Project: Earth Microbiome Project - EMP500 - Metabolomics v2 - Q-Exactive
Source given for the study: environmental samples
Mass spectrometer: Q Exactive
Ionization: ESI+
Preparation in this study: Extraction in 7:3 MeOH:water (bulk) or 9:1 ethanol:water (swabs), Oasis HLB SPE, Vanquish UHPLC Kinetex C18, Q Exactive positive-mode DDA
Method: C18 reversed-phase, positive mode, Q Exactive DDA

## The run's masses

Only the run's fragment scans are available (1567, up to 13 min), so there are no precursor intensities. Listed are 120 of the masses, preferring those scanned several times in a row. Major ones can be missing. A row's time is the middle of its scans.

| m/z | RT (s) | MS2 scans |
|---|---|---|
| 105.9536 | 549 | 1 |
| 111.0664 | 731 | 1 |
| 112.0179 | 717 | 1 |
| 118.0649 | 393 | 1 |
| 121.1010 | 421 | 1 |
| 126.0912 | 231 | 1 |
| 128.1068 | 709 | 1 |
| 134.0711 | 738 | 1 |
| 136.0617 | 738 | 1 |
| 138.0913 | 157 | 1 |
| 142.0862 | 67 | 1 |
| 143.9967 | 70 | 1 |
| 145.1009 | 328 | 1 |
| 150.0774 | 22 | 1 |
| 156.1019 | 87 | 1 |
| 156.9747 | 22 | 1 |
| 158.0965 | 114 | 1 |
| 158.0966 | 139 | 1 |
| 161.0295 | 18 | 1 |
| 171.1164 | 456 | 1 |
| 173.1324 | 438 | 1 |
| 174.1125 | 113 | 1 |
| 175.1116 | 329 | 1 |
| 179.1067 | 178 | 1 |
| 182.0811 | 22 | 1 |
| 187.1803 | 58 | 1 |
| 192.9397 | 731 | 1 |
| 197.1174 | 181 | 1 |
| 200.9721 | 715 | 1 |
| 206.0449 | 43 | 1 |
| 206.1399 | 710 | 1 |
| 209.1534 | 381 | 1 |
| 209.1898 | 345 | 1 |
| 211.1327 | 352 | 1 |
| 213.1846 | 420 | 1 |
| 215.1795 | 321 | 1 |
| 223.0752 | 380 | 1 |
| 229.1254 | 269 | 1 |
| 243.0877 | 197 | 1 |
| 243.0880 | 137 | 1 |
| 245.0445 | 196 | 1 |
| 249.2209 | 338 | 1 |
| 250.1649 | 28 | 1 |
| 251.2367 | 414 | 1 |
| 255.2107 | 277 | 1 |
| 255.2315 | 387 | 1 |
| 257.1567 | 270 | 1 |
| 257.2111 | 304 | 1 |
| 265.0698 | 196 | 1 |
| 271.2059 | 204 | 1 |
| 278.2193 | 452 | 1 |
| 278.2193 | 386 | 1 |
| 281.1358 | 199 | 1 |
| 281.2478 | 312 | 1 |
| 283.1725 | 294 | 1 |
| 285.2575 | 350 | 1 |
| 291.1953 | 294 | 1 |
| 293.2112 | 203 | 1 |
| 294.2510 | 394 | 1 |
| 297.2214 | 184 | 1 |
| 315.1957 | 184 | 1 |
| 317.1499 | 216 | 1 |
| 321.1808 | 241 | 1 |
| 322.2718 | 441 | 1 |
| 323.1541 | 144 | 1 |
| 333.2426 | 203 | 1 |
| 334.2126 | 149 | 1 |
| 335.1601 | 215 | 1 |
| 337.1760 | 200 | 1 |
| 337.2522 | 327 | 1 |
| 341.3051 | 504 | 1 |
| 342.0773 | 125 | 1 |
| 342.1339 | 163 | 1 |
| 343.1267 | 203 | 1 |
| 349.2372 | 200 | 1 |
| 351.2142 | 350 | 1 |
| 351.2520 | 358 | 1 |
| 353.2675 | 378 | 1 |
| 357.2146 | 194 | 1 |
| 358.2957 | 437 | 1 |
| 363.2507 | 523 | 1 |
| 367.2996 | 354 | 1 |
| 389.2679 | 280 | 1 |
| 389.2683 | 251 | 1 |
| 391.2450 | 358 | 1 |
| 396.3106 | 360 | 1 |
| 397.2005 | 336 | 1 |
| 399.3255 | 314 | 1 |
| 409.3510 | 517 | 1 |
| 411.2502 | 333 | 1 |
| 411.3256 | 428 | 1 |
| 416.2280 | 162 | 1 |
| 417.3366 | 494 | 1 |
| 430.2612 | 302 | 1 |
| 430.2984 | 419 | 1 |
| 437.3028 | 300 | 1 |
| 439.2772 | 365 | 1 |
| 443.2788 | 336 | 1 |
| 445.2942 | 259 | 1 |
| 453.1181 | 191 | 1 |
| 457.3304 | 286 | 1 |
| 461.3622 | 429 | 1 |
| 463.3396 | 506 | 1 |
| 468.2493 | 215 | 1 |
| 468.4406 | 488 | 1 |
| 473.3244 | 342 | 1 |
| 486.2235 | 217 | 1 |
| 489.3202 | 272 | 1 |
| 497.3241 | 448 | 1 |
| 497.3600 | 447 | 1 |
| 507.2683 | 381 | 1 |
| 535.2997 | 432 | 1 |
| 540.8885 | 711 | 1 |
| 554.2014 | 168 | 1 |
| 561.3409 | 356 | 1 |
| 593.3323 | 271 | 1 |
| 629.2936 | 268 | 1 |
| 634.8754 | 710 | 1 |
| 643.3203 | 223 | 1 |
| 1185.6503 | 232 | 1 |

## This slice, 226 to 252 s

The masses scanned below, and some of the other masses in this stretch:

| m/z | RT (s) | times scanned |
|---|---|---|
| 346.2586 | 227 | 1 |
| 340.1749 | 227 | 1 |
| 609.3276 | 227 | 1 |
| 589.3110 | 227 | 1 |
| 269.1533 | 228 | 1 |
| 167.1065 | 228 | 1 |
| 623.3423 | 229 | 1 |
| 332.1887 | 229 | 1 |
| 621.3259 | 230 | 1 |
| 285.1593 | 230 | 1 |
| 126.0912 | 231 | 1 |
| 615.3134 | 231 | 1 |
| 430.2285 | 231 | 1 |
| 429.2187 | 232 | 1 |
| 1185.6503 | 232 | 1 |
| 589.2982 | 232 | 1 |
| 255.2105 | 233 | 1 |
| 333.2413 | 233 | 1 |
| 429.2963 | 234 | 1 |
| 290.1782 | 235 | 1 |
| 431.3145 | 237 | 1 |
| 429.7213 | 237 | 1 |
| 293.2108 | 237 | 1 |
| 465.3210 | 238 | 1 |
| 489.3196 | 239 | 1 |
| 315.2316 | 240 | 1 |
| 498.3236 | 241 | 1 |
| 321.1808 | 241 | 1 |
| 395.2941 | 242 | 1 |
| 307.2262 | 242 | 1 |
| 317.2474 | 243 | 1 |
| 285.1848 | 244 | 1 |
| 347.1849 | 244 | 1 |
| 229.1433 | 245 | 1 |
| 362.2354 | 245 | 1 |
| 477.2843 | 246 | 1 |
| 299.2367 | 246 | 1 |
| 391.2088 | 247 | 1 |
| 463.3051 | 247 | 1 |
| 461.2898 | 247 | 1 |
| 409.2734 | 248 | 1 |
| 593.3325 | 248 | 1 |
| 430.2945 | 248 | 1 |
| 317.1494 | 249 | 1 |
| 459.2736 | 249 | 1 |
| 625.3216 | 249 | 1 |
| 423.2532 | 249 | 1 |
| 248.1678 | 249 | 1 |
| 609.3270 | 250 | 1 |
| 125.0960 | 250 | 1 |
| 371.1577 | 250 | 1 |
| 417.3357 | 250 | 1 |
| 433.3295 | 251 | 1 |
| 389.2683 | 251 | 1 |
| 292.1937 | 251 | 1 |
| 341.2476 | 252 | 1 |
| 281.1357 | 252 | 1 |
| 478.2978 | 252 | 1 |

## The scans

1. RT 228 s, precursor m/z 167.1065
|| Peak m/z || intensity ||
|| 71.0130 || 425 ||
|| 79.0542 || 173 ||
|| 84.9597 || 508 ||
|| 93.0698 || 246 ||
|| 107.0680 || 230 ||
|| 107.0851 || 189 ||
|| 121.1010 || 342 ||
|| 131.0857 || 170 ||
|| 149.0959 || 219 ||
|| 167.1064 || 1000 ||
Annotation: C10H15O2+; most likely C10H14O2 as [M+H]+. No structure assigned.
Fragment ions:
  167.1064 = precursor
  149.0959 = C10H13O+ (loss of H2O)
  131.0857 = C10H11+ (loss of 2 H2O)
  107.0851 = C8H11+ (loss of C2H4O2)
  93.0698 = C7H9+ (loss of C3H6O2)
  79.0542 = C6H7+ (loss of C4H8O2)
  71.0130 = C3H3O2+ (loss of C7H12)
Chance of each structure for C10H14O2 [M+H]+:
  1-oxaspiro[5.5]undec-2-en-4-one, O=C1C=COC2(CCCCC2)C1 (40%)
  1-oxaspiro[4.6]undec-2-en-4-one, O=C1C=COC12CCCCCC2 (5%)
  4-methyl-6-oxaspiro[4.5]dec-7-en-9-one, CC1CCCC12CC(=O)C=CO2 (4%)
  3-methyl-6-oxaspiro[4.5]dec-7-en-9-one, CC1CCC2(CC(=O)C=CO2)C1 (4%)
  2-oxaspiro[5.5]undec-3-en-5-one, O=C1C=COCC12CCCCC2 (3%)
  other (44%)

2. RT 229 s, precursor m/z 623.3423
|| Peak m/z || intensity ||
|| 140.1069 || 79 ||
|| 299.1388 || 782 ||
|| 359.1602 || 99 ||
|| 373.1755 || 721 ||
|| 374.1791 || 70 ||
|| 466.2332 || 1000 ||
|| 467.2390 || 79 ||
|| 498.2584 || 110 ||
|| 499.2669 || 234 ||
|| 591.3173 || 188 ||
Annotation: C34H47N4O7+; most likely C34H46N4O7 as [M+H]+. No structure assigned.
Fragment ions:
  591.3173 = C33H43N4O6+ (loss of CH4O)
  499.2669 = C27H37N3O6+•
  498.2584 = C27H36N3O6+
  466.2332 = C26H32N3O5+
  373.1755 = C20H25N2O5+
  359.1602 = C19H23N2O5+
  299.1388 = C17H19N2O3+
  140.1069 = C8H14NO+

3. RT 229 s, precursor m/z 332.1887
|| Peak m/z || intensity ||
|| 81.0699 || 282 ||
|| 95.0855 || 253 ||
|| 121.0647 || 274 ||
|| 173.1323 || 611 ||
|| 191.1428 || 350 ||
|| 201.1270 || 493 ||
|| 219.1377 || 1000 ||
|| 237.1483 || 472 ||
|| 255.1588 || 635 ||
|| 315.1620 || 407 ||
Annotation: Composition C16H30NO4S+; not identified further.
Fragment ions:
  315.1620 = C16H27O4S+ (loss of NH3)
  255.1588 = C14H23O4+ (loss of C2H7NS)
  237.1483 = C14H21O3+
  219.1377 = C14H19O2+
  201.1270 = C14H17O+
  191.1428 = C13H19O+
  173.1323 = C13H17+
  121.0647 = C8H9O+
  95.0855 = C7H11+
  81.0699 = C6H9+

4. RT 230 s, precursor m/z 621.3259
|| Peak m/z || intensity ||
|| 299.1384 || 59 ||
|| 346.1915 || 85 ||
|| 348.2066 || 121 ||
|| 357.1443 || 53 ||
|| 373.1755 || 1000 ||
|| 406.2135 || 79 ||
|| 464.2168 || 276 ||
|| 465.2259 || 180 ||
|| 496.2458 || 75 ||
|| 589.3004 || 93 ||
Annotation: Best ion formula, uncertain: C34H45N4O7+.
Fragment ions:
  589.3004 = C33H41N4O6+ (loss of CH4O)
  465.2259 = C28H33O6+
  464.2168 = C26H30N3O5+
  373.1755 = C20H25N2O5+
  357.1443 = C19H21N2O5+
  348.2066 = C22H26N3O+
  346.1915 = C22H24N3O+
  299.1384 = C17H19N2O3+

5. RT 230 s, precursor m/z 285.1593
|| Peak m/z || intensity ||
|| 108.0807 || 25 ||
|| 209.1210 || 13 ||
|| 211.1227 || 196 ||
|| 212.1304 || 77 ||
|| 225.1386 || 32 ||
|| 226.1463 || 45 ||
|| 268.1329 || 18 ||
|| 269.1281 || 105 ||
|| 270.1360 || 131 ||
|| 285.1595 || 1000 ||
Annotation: Best ion formula, uncertain: C17H21N2O2+.
Fragment ions:
  285.1595 = precursor
  270.1360 = C16H18N2O2+•
  269.1281 = C16H17N2O2+ (loss of CH4)
  268.1329 = C17H18NO2+ (loss of NH3)
  226.1463 = C15H18N2+•
  225.1386 = C15H17N2+ (loss of C2H4O2)
  212.1304 = C14H16N2+•
  211.1227 = C14H15N2+ (loss of C3H6O2)
  108.0807 = C7H10N+

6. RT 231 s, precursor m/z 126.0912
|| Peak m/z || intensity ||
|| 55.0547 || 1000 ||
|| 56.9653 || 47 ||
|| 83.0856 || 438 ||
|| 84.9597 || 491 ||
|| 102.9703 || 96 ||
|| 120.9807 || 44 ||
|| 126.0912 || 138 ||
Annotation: Composition C7H12NO+; not identified further.
Fragment ions:
  126.0912 = precursor
  83.0856 = C6H11+ (loss of HNCO)
  55.0547 = C4H7+ (loss of C3H5NO)

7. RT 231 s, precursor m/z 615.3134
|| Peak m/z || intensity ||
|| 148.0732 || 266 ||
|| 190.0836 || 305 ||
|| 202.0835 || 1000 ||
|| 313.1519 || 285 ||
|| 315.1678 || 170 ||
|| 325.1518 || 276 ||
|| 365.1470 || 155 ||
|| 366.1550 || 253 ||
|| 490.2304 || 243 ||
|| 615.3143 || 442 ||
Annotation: [M+Na]+ of C33H44N4O6; best candidate, uncertain: Urobilinogen, CCC1=C(C)C(Cc2[nH]c(Cc3[nH]c(CC4NC(=O)C(C)=C4CC)c(C)c3CCC(=O)O)c(CCC(=O)O)c2C)NC1=O.
Fragment ions:
  615.3143 = precursor
  490.2304 = C26H33N3NaO5+
  366.1550 = C19H23N2NaO4+•
  365.1470 = C19H22N2NaO4+
  325.1518 = C17H22N2NaO3+
  315.1678 = C16H24N2NaO3+
  313.1519 = C16H22N2NaO3+
  202.0835 = C10H13NNaO2+
  190.0836 = C9H13NNaO2+
  148.0732 = C7H11NNaO+
Chance of each structure for C33H44N4O6 [M+Na]+:
  Urobilinogen, CCC1=C(C)C(Cc2[nH]c(Cc3[nH]c(CC4NC(=O)C(C)=C4CC)c(C)c3CCC(=O)O)c(CCC(=O)O)c2C)NC1=O (67%)
  CCC1=C(C)C(Cc2[nH]c(Cc3[nH]c(CC4NC(=O)C(CC)=C4C)c(C)c3CCC(=O)O)c(CCC(=O)O)c2C)NC1=O (8%)
  other (25%)

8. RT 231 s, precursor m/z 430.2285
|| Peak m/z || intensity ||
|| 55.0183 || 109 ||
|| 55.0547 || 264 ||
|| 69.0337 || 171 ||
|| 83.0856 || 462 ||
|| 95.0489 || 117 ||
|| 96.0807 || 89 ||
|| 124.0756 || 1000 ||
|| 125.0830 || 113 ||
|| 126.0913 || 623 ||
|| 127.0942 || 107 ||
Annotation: Ranked ion formulas (unconfirmed): C17H36NO11+, score 0.55. Under C17H36NO11+: peaks explained: 95.0489 C6H7O+, 83.0856 C6H11+, 69.0337 C4H5O+, 55.0547 C4H7+, 55.0183 C3H3O+. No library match.

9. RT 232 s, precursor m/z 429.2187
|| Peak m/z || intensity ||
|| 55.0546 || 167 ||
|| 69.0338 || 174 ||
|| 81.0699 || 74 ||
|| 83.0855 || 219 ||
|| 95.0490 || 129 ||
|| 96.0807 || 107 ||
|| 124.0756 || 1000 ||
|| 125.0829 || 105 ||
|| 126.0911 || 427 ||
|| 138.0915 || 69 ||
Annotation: By mass alone: 138.0915 C8H12NO+, 126.0911 C7H12NO+, 124.0756 C7H10NO+, 96.0807 C6H10N+, 95.0490 C6H7O+, 83.0855 C6H11+, 81.0699 C6H9+, 69.0338 C4H5O+, 55.0546 C4H7+. No confident formula. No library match.

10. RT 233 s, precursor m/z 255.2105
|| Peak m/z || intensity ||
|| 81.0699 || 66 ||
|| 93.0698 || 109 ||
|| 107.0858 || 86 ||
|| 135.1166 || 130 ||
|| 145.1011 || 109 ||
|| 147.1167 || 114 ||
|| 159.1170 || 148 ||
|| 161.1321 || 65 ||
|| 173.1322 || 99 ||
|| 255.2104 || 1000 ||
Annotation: Composition C19H27+; not identified further.
Fragment ions:
  255.2104 = precursor
  173.1322 = C13H17+ (loss of C6H10)
  161.1321 = C12H17+ (loss of C7H10)
  159.1170 = C12H15+ (loss of C7H12)
  147.1167 = C11H15+
  145.1011 = C11H13+
  107.0858 = C8H11+
  93.0698 = C7H9+
  81.0699 = C6H9+

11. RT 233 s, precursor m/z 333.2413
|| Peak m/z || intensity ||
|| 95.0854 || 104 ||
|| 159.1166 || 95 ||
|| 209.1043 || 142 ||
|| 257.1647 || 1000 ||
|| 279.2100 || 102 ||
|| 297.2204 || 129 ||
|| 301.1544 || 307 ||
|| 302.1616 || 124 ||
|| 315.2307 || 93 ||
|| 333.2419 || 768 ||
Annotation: Best ion formula, uncertain: C21H33O3+. This scan alone may not settle the call.

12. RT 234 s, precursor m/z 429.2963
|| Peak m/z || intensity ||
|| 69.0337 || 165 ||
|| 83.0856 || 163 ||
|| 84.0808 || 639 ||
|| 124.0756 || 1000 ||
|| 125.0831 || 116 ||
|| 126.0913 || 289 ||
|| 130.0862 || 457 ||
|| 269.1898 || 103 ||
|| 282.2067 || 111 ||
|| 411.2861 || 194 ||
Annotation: Precursor loses H2O to 411.2861. Ranked ion formulas (unconfirmed): C22H41N2O6+, score 0.76. If right, neutral C22H40N2O6, [M+H]+. Under C22H41N2O6+: assigned ions: 411.2861 C22H39N2O5+, 282.2067 C16H28NO3+, 269.1898 C19H25O+, 130.0862 C6H12NO2+, 126.0913 C7H12NO+, 124.0756 C7H10NO+, 84.0808 C5H10N+, 83.0856 C6H11+, 69.0337 C4H5O+. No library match.

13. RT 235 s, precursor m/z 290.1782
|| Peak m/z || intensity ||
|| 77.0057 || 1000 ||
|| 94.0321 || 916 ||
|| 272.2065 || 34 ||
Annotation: Ranked ion formulas (unconfirmed): C14H28NO3S+, score 0.88. If right, neutral C14H27NO3S, [M+H]+. Under C14H28NO3S+: assigned ions: 94.0321 C2H8NOS+, 77.0057 C2H5OS+. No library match.

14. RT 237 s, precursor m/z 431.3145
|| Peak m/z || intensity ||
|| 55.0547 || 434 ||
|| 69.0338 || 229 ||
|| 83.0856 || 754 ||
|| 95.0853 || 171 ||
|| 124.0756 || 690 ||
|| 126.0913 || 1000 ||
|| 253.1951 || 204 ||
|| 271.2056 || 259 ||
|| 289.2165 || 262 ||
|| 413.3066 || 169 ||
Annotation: By mass alone: 126.0913 C7H12NO+, 124.0756 C7H10NO+, 95.0853 C7H11+, 83.0856 C6H11+, 69.0338 C4H5O+. No confident formula. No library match.

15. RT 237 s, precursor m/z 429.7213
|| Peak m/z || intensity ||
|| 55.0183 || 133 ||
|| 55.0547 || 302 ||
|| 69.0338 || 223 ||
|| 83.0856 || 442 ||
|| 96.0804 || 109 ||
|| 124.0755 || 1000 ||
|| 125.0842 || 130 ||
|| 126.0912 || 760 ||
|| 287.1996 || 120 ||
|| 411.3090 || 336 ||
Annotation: By mass alone: 126.0912 C7H12NO+, 124.0755 C7H10NO+, 96.0804 C6H10N+, 83.0856 C6H11+, 69.0338 C4H5O+, 55.0547 C4H7+, 55.0183 C3H3O+. No confident formula. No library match.

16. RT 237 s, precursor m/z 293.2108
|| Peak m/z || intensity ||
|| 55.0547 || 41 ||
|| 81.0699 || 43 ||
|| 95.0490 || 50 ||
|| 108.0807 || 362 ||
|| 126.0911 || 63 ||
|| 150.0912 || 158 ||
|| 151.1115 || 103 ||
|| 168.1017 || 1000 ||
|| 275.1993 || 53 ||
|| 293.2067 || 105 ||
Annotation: Composition C18H29O3+; not identified further. Much of the strong signal is not assigned to this ion.

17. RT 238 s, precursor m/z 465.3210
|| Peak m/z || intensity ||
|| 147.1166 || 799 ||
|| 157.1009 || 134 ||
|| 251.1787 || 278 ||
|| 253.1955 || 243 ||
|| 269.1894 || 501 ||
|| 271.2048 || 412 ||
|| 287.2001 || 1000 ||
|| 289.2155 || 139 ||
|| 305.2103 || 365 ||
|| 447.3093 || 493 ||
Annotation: Composition C27H45O6+; not identified further.
Fragment ions:
  447.3093 = C27H43O5+ (loss of H2O)
  305.2103 = C19H29O3+
  289.2155 = C19H29O2+
  287.2001 = C19H27O2+
  271.2048 = C19H27O+
  253.1955 = C19H25+
  251.1787 = C19H23+
  157.1009 = C12H13+
  147.1166 = C11H15+

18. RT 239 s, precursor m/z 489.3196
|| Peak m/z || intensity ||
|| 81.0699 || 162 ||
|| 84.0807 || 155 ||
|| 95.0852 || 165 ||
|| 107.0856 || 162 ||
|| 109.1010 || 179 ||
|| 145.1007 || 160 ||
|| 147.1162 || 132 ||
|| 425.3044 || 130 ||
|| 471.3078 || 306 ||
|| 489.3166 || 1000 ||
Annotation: Precursor loses CH2O2 + H2O to 425.3044. By mass alone: 147.1162 C11H15+, 145.1007 C11H13+, 109.1010 C8H13+, 107.0856 C8H11+, 95.0852 C7H11+, 84.0807 C5H10N+, 81.0699 C6H9+. Possible markers: 84.0807 (lysine or pipecolate immonium). Ranked ion formulas (unconfirmed): C28H42N4NaO2+, score 0.11. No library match.

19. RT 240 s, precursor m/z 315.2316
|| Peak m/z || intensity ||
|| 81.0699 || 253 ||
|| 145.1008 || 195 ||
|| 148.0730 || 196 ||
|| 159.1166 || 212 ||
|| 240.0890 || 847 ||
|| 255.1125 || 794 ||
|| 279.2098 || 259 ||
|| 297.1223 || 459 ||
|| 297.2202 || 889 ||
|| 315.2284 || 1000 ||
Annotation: C21H31O2+; most likely C21H30O2 as [M+H]+. No structure assigned. Likely class: Steroids and steroid derivatives.
Fragment ions:
  315.2284 = precursor
  297.2202 = C21H29O+ (loss of H2O)
  279.2098 = C21H27+ (loss of 2 H2O)
  159.1166 = C12H15+
  145.1008 = C11H13+
  81.0699 = C6H9+
Chance of each structure:
  16-Dehydropregnenolone, CC(=O)C1=CCC2C3CC=C4CC(O)CCC4(C)C3CCC12C as [M+H]+ (27%)
  17alpha-hydroxypregnenolone, CC(=O)C1(O)CCC2C3CC=C4CC(O)CCC4(C)C3CCC21C as [M+H-H2O]+ (16%)
  CC(=O)C1CCC2C3CC4OC45CC(O)CCC5(C)C3CCC12C as [M+H-H2O]+ (7%)
  other (50%)

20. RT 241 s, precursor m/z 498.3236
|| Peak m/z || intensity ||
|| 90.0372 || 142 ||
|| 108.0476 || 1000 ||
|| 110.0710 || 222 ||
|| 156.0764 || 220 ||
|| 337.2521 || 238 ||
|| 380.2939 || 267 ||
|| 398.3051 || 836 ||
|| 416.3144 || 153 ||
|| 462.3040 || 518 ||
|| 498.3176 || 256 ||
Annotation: Ranked ion formulas (unconfirmed): C27H48NO5S+, score 0.57. If right, neutral C27H47NO5S, [M+H]+. Under C27H48NO5S+: fragment formulas: 462.3040 C27H44NO3S+, 416.3144 C26H42NO3+, 398.3051 C26H40NO2+, 380.2939 C26H38NO+, 337.2521 C24H33O+, 108.0476 C3H10NOS+, 90.0372 C3H8NS+. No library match.

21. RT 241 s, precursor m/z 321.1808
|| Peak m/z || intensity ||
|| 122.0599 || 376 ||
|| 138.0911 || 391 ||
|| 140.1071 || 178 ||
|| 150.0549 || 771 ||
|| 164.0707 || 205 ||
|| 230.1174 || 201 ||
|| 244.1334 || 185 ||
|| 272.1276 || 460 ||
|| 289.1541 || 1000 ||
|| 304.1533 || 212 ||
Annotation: Composition C17H25N2O4+; not identified further.
Fragment ions:
  304.1533 = C17H22NO4+ (loss of NH3)
  289.1541 = C16H21N2O3+ (loss of CH4O)
  272.1276 = C16H18NO3+
  244.1334 = C15H18NO2+ (loss of C2H7NO2)
  230.1174 = C14H16NO2+ (loss of C3H9NO2)
  164.0707 = C9H10NO2+
  150.0549 = C8H8NO2+
  140.1071 = C8H14NO+
  138.0911 = C8H12NO+
  122.0599 = C7H8NO+

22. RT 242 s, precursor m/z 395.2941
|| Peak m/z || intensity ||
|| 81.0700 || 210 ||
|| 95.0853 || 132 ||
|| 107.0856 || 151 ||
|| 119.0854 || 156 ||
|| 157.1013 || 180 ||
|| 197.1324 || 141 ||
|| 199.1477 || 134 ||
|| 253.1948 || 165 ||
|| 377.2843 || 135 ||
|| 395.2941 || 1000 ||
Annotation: Composition C27H39O2+; not identified further.
Fragment ions:
  395.2941 = precursor
  377.2843 = C27H37O+ (loss of H2O)
  253.1948 = C19H25+
  199.1477 = C15H19+
  197.1324 = C15H17+
  157.1013 = C12H13+
  119.0854 = C9H11+
  107.0856 = C8H11+
  95.0853 = C7H11+
  81.0700 = C6H9+

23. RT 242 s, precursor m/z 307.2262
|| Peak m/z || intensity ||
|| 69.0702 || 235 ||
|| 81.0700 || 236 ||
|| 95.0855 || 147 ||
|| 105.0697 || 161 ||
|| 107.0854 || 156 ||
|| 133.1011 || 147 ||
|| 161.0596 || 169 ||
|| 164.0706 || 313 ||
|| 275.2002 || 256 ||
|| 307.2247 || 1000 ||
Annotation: Composition C19H31O3+; not identified further.
Fragment ions:
  307.2247 = precursor
  275.2002 = C18H27O2+ (loss of CH4O)
  161.0596 = C10H9O2+
  133.1011 = C10H13+
  107.0854 = C8H11+
  105.0697 = C8H9+
  95.0855 = C7H11+
  81.0700 = C6H9+
  69.0702 = C5H9+
Chance of each structure for C19H30O3 [M+H]+:
  CCC=CCC1C(=O)C=CC1CCCCCCCC(=O)OC (10%)
  other (90%)

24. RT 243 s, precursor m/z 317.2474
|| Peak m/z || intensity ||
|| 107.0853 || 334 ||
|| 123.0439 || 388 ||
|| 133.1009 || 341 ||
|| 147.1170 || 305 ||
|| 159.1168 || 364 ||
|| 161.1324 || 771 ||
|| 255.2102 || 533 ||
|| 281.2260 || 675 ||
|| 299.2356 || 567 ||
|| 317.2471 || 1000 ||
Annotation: C21H33O2+; most likely C21H32O2 as [M+H]+. No structure assigned. Likely class: Steroids and steroid derivatives.
Fragment ions:
  317.2471 = precursor
  281.2260 = C21H29+ (loss of 2 H2O)
  255.2102 = C19H27+ (loss of C2H6O2)
  161.1324 = C12H17+
  159.1168 = C12H15+
  147.1170 = C11H15+
  133.1009 = C10H13+
  123.0439 = C7H7O2+
  107.0853 = C8H11+
Chance of each structure for C21H32O2 [M+H]+:
  5beta-pregnan-3,20-dione, CC(=O)C1CCC2C3CCC4CC(=O)CCC4(C)C3CCC12C (21%)
  CC1OCC23CCC4C(CC=C5CC(O)CCC54C)C2CCC13 (4%)
  CC(=O)C1CCC2C3CC=C4CC(O)CC(C)C4C3CCC12C (3%)
  CC(=O)C1CCC2(C)C(CCC3C4CCC(=O)C4(C)CCC32)C1 (3%)
  other (69%)

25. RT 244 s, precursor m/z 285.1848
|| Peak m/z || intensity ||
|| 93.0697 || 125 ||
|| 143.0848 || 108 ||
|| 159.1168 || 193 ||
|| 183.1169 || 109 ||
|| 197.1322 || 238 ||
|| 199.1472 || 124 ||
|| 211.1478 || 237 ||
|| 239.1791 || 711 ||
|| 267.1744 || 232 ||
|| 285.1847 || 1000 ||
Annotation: Composition C19H25O2+; not identified further.
Fragment ions:
  285.1847 = precursor
  267.1744 = C19H23O+ (loss of H2O)
  239.1791 = C18H23+ (loss of CH2O2)
  211.1478 = C16H19+ (loss of C3H6O2)
  199.1472 = C15H19+ (loss of C4H6O2)
  197.1322 = C15H17+ (loss of C4H8O2)
  183.1169 = C14H15+
  159.1168 = C12H15+
  143.0848 = C11H11+
  93.0697 = C7H9+

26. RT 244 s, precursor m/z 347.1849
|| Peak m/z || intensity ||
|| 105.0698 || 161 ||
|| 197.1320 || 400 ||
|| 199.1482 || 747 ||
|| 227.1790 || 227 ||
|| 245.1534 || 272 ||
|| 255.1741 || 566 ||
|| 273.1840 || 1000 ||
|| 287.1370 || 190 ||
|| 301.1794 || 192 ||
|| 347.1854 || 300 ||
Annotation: Composition C20H27O5+; not identified further.
Fragment ions:
  347.1854 = precursor
  301.1794 = C19H25O3+ (loss of CH2O2)
  273.1840 = C18H25O2+ (loss of C2H2O3)
  255.1741 = C18H23O+ (loss of C2H4O4)
  245.1534 = C16H21O2+
  227.1790 = C17H23+
  199.1482 = C15H19+
  197.1320 = C15H17+
  105.0698 = C8H9+

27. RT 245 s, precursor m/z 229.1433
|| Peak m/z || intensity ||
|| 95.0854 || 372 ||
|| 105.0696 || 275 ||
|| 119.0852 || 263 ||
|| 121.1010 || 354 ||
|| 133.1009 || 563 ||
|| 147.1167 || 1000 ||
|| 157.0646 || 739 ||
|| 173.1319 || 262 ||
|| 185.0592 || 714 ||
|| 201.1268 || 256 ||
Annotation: C12H21O4+; most likely C12H20O4 as [M+H]+. No structure assigned.
Fragment ions:
  147.1167 = C11H15+
  133.1009 = C10H13+
  119.0852 = C9H11+
  105.0696 = C8H9+
  95.0854 = C7H11+

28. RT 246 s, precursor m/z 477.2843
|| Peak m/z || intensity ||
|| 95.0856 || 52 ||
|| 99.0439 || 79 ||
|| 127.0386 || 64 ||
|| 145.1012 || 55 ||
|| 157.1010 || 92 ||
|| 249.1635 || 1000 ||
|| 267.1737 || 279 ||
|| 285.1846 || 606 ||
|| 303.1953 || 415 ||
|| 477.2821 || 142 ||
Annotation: C27H41O7+; most likely C27H40O7 as [M+H]+. No structure assigned.
Fragment ions:
  477.2821 = precursor
  303.1953 = C19H27O3+
  285.1846 = C19H25O2+
  267.1737 = C19H23O+
  249.1635 = C19H21+
  157.1010 = C12H13+
  145.1012 = C11H13+
  127.0386 = C6H7O3+
  99.0439 = C5H7O2+
  95.0856 = C7H11+

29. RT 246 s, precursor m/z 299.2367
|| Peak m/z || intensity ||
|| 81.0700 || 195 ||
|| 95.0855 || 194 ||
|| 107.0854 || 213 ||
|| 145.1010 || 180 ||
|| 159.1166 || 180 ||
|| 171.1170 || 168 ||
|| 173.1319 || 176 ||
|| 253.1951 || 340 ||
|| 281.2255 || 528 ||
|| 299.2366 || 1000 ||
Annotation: Elutes with scan 24, and together they fit one molecule, C21H32O2, as [M+H]+ there and [M+H-H2O]+ here. That would make the ion C21H31O+.
Fragment ions:
  299.2366 = precursor
  281.2255 = C21H29+ (loss of H2O)
  253.1951 = C19H25+ (loss of C2H6O)
  173.1319 = C13H17+
  171.1170 = C13H15+
  159.1166 = C12H15+
  145.1010 = C11H13+
  107.0854 = C8H11+
  95.0855 = C7H11+
  81.0700 = C6H9+

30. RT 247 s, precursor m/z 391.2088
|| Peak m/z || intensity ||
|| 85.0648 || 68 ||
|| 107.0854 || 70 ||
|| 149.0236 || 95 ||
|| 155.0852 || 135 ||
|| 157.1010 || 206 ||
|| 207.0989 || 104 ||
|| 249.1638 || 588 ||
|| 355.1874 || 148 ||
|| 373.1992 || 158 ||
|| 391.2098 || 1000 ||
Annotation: C20H32NaO6+; most likely C20H32O6 as [M+Na]+. No structure assigned.
Fragment ions:
  391.2098 = precursor
  373.1992 = C20H30NaO5+ (loss of H2O)
  249.1638 = C19H21+
  207.0989 = C10H16NaO3+
  157.1010 = C12H13+
  155.0852 = C12H11+
  149.0236 = C8H5O3+
  107.0854 = C8H11+
  85.0648 = C5H9O+

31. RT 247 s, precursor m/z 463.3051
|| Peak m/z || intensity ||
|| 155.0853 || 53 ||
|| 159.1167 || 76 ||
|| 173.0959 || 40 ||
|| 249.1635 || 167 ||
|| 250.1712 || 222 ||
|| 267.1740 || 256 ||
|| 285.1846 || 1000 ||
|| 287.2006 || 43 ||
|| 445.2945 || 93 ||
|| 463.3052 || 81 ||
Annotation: Composition C27H43O6+; not identified further.
Fragment ions:
  463.3052 = precursor
  445.2945 = C27H41O5+ (loss of H2O)
  287.2006 = C19H27O2+
  285.1846 = C19H25O2+
  250.1712 = C19H22+•
  249.1635 = C19H21+
  173.0959 = C12H13O+
  159.1167 = C12H15+
  155.0853 = C12H11+

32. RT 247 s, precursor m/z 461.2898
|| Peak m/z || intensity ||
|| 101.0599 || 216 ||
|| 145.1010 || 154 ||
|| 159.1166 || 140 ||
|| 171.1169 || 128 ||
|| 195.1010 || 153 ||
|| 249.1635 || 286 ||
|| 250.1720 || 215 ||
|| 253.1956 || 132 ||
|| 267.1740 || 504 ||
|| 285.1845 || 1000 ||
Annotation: Composition C27H41O6+; not identified further.
Fragment ions:
  285.1845 = C19H25O2+
  267.1740 = C19H23O+
  253.1956 = C19H25+
  250.1720 = C19H22+•
  249.1635 = C19H21+
  195.1010 = C11H15O3+
  171.1169 = C13H15+
  159.1166 = C12H15+
  145.1010 = C11H13+
  101.0599 = C5H9O2+

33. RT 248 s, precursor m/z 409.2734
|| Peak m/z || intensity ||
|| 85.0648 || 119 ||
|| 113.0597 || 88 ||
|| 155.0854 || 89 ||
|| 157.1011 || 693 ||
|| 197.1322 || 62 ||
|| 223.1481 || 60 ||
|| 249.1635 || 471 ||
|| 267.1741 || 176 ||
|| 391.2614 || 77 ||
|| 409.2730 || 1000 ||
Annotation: Best ion formula, uncertain: C27H37O3+. Possibly formed in the source.
Fragment ions:
  409.2730 = precursor
  267.1741 = C19H23O+
  249.1635 = C19H21+
  223.1481 = C17H19+
  197.1322 = C15H17+
  157.1011 = C12H13+
  155.0854 = C12H11+
  113.0597 = C6H9O2+
  85.0648 = C5H9O+

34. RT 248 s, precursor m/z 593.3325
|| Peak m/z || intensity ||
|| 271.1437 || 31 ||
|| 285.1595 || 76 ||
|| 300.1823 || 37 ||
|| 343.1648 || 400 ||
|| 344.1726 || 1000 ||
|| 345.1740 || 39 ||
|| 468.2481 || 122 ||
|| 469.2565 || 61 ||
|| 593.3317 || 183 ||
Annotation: C33H45N4O6+; most likely C33H44N4O6 as [M+H]+. No structure assigned.
Fragment ions:
  593.3317 = precursor
  468.2481 = C26H34N3O5+
  344.1726 = C19H24N2O4+•
  343.1648 = C19H23N2O4+
  285.1595 = C17H21N2O2+
Chance of each structure for C33H44N4O6 [M+H]+:
  CCC1=C(C)C(Cc2[nH]c(C=C3N=C(CC4NC(=O)C(C)C4CC)C(C)=C3CCC(=O)O)c(CCC(=O)O)c2C)NC1=O (in silico) (16%)
  other (84%)

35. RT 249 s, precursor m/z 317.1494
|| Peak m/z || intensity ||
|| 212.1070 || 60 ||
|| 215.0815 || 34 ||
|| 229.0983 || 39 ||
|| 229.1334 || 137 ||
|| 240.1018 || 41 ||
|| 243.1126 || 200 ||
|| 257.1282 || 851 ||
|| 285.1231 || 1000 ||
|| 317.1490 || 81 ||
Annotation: C17H21N2O4+; most likely C17H20N2O4 as [M+H]+. No structure assigned.
Fragment ions:
  317.1490 = precursor
  285.1231 = C16H17N2O3+ (loss of CH4O)
  257.1282 = C15H17N2O2+ (loss of C2H4O2)
  243.1126 = C14H15N2O2+ (loss of C3H6O2)
  240.1018 = C15H14NO2+ (loss of C2H7NO2)
  229.1334 = C14H17N2O+ (loss of C3H4O3)
  212.1070 = C14H14NO+

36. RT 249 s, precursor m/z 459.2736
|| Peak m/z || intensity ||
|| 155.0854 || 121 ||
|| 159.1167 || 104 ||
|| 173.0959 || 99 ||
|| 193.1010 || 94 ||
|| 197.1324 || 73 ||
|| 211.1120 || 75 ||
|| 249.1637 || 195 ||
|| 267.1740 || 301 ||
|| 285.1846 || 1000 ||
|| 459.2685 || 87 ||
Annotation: Elutes with scan 28, and together they fit one molecule, C27H40O7, as [M+H]+ there and [M+H-H2O]+ here. The ion is then C27H39O6+.
Fragment ions:
  459.2685 = precursor
  285.1846 = C19H25O2+
  267.1740 = C19H23O+
  249.1637 = C19H21+
  211.1120 = C15H15O+
  197.1324 = C15H17+
  193.1010 = C15H13+
  173.0959 = C12H13O+
  159.1167 = C12H15+
  155.0854 = C12H11+

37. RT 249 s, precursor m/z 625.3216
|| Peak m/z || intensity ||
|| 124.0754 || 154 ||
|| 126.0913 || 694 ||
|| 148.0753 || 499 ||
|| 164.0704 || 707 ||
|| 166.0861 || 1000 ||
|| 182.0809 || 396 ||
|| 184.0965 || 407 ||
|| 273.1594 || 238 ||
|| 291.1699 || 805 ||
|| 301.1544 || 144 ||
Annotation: Best ion formula, uncertain: C33H45N4O8+.
Fragment ions:
  301.1544 = C17H21N2O3+
  291.1699 = C16H23N2O3+
  273.1594 = C16H21N2O2+
  184.0965 = C9H14NO3+
  182.0809 = C9H12NO3+
  166.0861 = C9H12NO2+
  164.0704 = C9H10NO2+
  148.0753 = C9H10NO+
  126.0913 = C7H12NO+
  124.0754 = C7H10NO+

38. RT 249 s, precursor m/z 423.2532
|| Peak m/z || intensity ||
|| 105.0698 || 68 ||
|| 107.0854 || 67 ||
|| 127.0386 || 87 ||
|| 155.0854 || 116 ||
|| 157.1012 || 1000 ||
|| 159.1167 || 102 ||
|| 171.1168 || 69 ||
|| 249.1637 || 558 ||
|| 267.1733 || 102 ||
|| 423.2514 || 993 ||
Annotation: Ranked ion formulas (unconfirmed): C27H35O4+, score 0.68. Under C27H35O4+: assigned ions: 267.1733 C19H23O+, 249.1637 C19H21+, 171.1168 C13H15+, 159.1167 C12H15+, 157.1012 C12H13+, 155.0854 C12H11+, 127.0386 C6H7O3+, 107.0854 C8H11+, 105.0698 C8H9+. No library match.

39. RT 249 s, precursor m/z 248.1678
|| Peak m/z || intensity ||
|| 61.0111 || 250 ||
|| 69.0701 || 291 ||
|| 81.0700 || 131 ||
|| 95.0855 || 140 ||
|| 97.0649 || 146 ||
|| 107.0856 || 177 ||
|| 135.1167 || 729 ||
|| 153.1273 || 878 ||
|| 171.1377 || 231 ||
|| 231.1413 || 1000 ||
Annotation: Composition C12H26NO2S+; not identified further.
Fragment ions:
  231.1413 = C12H23O2S+ (loss of NH3)
  171.1377 = C10H19O2+ (loss of C2H7NS)
  153.1273 = C10H17O+
  107.0856 = C8H11+
  97.0649 = C6H9O+
  95.0855 = C7H11+
  81.0700 = C6H9+
  69.0701 = C5H9+
  61.0111 = C2H5S+

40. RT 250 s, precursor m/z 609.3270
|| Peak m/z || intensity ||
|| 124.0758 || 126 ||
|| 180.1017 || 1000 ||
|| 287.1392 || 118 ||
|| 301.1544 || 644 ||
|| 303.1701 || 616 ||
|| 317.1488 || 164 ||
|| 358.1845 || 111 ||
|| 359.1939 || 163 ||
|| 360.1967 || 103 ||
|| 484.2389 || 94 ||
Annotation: C33H45N4O7+; most likely C33H44N4O7 as [M+H]+. No structure assigned.
Fragment ions:
  359.1939 = C17H29NO7+•
  358.1845 = C15H26N4O6+•
  317.1488 = C17H21N2O4+
  303.1701 = C17H23N2O3+
  301.1544 = C17H21N2O3+
  287.1392 = C16H19N2O3+
  180.1017 = C10H14NO2+
  124.0758 = C7H10NO+

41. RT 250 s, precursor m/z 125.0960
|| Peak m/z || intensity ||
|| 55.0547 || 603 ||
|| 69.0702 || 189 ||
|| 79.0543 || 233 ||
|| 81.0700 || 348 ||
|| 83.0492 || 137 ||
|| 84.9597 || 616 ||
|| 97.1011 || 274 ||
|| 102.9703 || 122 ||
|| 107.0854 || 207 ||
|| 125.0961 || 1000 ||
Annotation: C8H13O+; most likely C8H12O as [M+H]+. No structure assigned.
Fragment ions:
  125.0961 = precursor
  107.0854 = C8H11+ (loss of H2O)
  97.1011 = C7H13+ (loss of CO)
  83.0492 = C5H7O+ (loss of C3H6)
  81.0700 = C6H9+ (loss of C2H4O)
  79.0543 = C6H7+ (loss of C2H6O)
  69.0702 = C5H9+ (loss of C3H4O)
  55.0547 = C4H7+ (loss of C4H6O)

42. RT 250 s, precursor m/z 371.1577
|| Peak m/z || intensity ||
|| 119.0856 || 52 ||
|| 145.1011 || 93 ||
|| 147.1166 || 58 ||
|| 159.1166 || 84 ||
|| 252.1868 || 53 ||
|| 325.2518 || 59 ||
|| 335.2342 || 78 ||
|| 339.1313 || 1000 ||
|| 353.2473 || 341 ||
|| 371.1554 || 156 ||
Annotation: C18H24N2NaO5+; most likely C18H24N2O5 as [M+Na]+. No structure assigned. This ion alone may not settle the call.
Fragment ions:
  371.1554 = precursor
  339.1313 = C17H20N2NaO4+ (loss of CH4O)
  159.1166 = C12H15+
  147.1166 = C11H15+
  145.1011 = C11H13+
  119.0856 = C9H11+

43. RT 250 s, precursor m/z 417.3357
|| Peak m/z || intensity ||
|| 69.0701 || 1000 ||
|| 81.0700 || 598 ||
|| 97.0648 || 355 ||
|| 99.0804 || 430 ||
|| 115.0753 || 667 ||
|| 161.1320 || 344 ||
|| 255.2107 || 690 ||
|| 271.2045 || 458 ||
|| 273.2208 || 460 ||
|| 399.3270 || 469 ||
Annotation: Composition C27H45O3+; not identified further.
Fragment ions:
  273.2208 = C19H29O+
  271.2045 = C19H27O+
  255.2107 = C19H27+
  161.1320 = C12H17+
  115.0753 = C6H11O2+
  99.0804 = C6H11O+
  97.0648 = C6H9O+
  81.0700 = C6H9+
  69.0701 = C5H9+

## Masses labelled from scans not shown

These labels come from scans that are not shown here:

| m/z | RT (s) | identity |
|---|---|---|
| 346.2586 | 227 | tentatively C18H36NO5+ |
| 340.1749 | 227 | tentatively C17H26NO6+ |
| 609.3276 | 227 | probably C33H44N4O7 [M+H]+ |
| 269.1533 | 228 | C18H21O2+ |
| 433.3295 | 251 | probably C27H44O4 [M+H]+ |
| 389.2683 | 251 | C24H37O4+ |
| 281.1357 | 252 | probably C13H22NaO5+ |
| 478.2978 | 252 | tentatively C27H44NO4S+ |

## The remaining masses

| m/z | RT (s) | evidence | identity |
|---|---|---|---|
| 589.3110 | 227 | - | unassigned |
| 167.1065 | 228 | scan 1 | probably C10H14O2 [M+H]+ |
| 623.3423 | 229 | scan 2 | probably C34H46N4O7 [M+H]+ |
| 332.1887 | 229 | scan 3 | C16H30NO4S+ |
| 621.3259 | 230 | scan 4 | tentatively C34H45N4O7+ |
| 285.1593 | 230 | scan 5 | tentatively C17H21N2O2+ |
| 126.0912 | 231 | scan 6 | C7H12NO+ |
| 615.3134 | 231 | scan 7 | tentatively Urobilinogen, C33H44N4O6 [M+Na]+ |
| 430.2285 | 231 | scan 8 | unassigned |
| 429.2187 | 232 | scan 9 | unassigned |
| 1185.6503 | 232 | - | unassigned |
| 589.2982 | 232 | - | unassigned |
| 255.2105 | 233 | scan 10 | C19H27+ |
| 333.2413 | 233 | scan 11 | tentatively C21H33O3+ |
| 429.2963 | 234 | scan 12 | unassigned |
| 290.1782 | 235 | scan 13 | unassigned |
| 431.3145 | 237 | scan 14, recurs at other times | unassigned (perhaps background, or a peak's tail) |
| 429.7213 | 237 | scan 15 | unassigned |
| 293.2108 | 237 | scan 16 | probably C18H29O3+ (the spectrum may be mixed) |
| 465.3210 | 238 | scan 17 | C27H45O6+ |
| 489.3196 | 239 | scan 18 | unassigned |
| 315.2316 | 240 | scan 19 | probably C21H30O2 [M+H]+ |
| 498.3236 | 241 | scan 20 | unassigned |
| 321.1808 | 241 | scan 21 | C17H25N2O4+ |
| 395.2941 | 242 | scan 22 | C27H39O2+ |
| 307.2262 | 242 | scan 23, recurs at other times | C19H31O3+ (perhaps background, or a peak's tail) |
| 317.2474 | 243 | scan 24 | probably C21H32O2 [M+H]+ |
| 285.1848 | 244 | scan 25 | C19H25O2+ |
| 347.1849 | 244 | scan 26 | C20H27O5+ |
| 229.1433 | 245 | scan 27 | probably C12H20O4 [M+H]+ |
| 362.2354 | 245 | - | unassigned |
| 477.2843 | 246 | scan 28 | probably C27H40O7 [M+H]+ |
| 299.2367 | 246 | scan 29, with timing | probably [M+H-H2O]+ of the molecule that gives 317.2474 (C21H32O2) |
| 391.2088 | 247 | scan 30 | probably C20H32O6 [M+Na]+ |
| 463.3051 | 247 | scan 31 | C27H43O6+ |
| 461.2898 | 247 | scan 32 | C27H41O6+ |
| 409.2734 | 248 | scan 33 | tentatively C27H37O3+ |
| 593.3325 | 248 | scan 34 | probably C33H44N4O6 [M+H]+ |
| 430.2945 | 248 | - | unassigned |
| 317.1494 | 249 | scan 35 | probably C17H20N2O4 [M+H]+ |
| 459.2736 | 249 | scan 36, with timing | probably [M+H-H2O]+ of the molecule that gives 477.2843 (C27H40O7) |
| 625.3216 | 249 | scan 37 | tentatively C33H45N4O8+ |
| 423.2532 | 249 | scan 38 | unassigned |
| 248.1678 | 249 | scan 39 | C12H26NO2S+ |
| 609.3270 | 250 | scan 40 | probably C33H44N4O7 [M+H]+ |
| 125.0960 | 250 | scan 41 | probably C8H12O [M+H]+ |
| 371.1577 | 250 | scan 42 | probably C18H24N2O5 [M+Na]+ |
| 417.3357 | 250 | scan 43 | C27H45O3+ |
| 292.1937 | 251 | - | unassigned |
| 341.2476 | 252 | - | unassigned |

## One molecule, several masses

- At 243 s, 2 masses probably come from one molecule, C21H32O2: 317.2474 [M+H]+ and 299.2367 [M+H-H2O]+.
- At 246 s, 2 masses probably come from one molecule, C27H40O7: 477.2843 [M+H]+ and 459.2736 [M+H-H2O]+.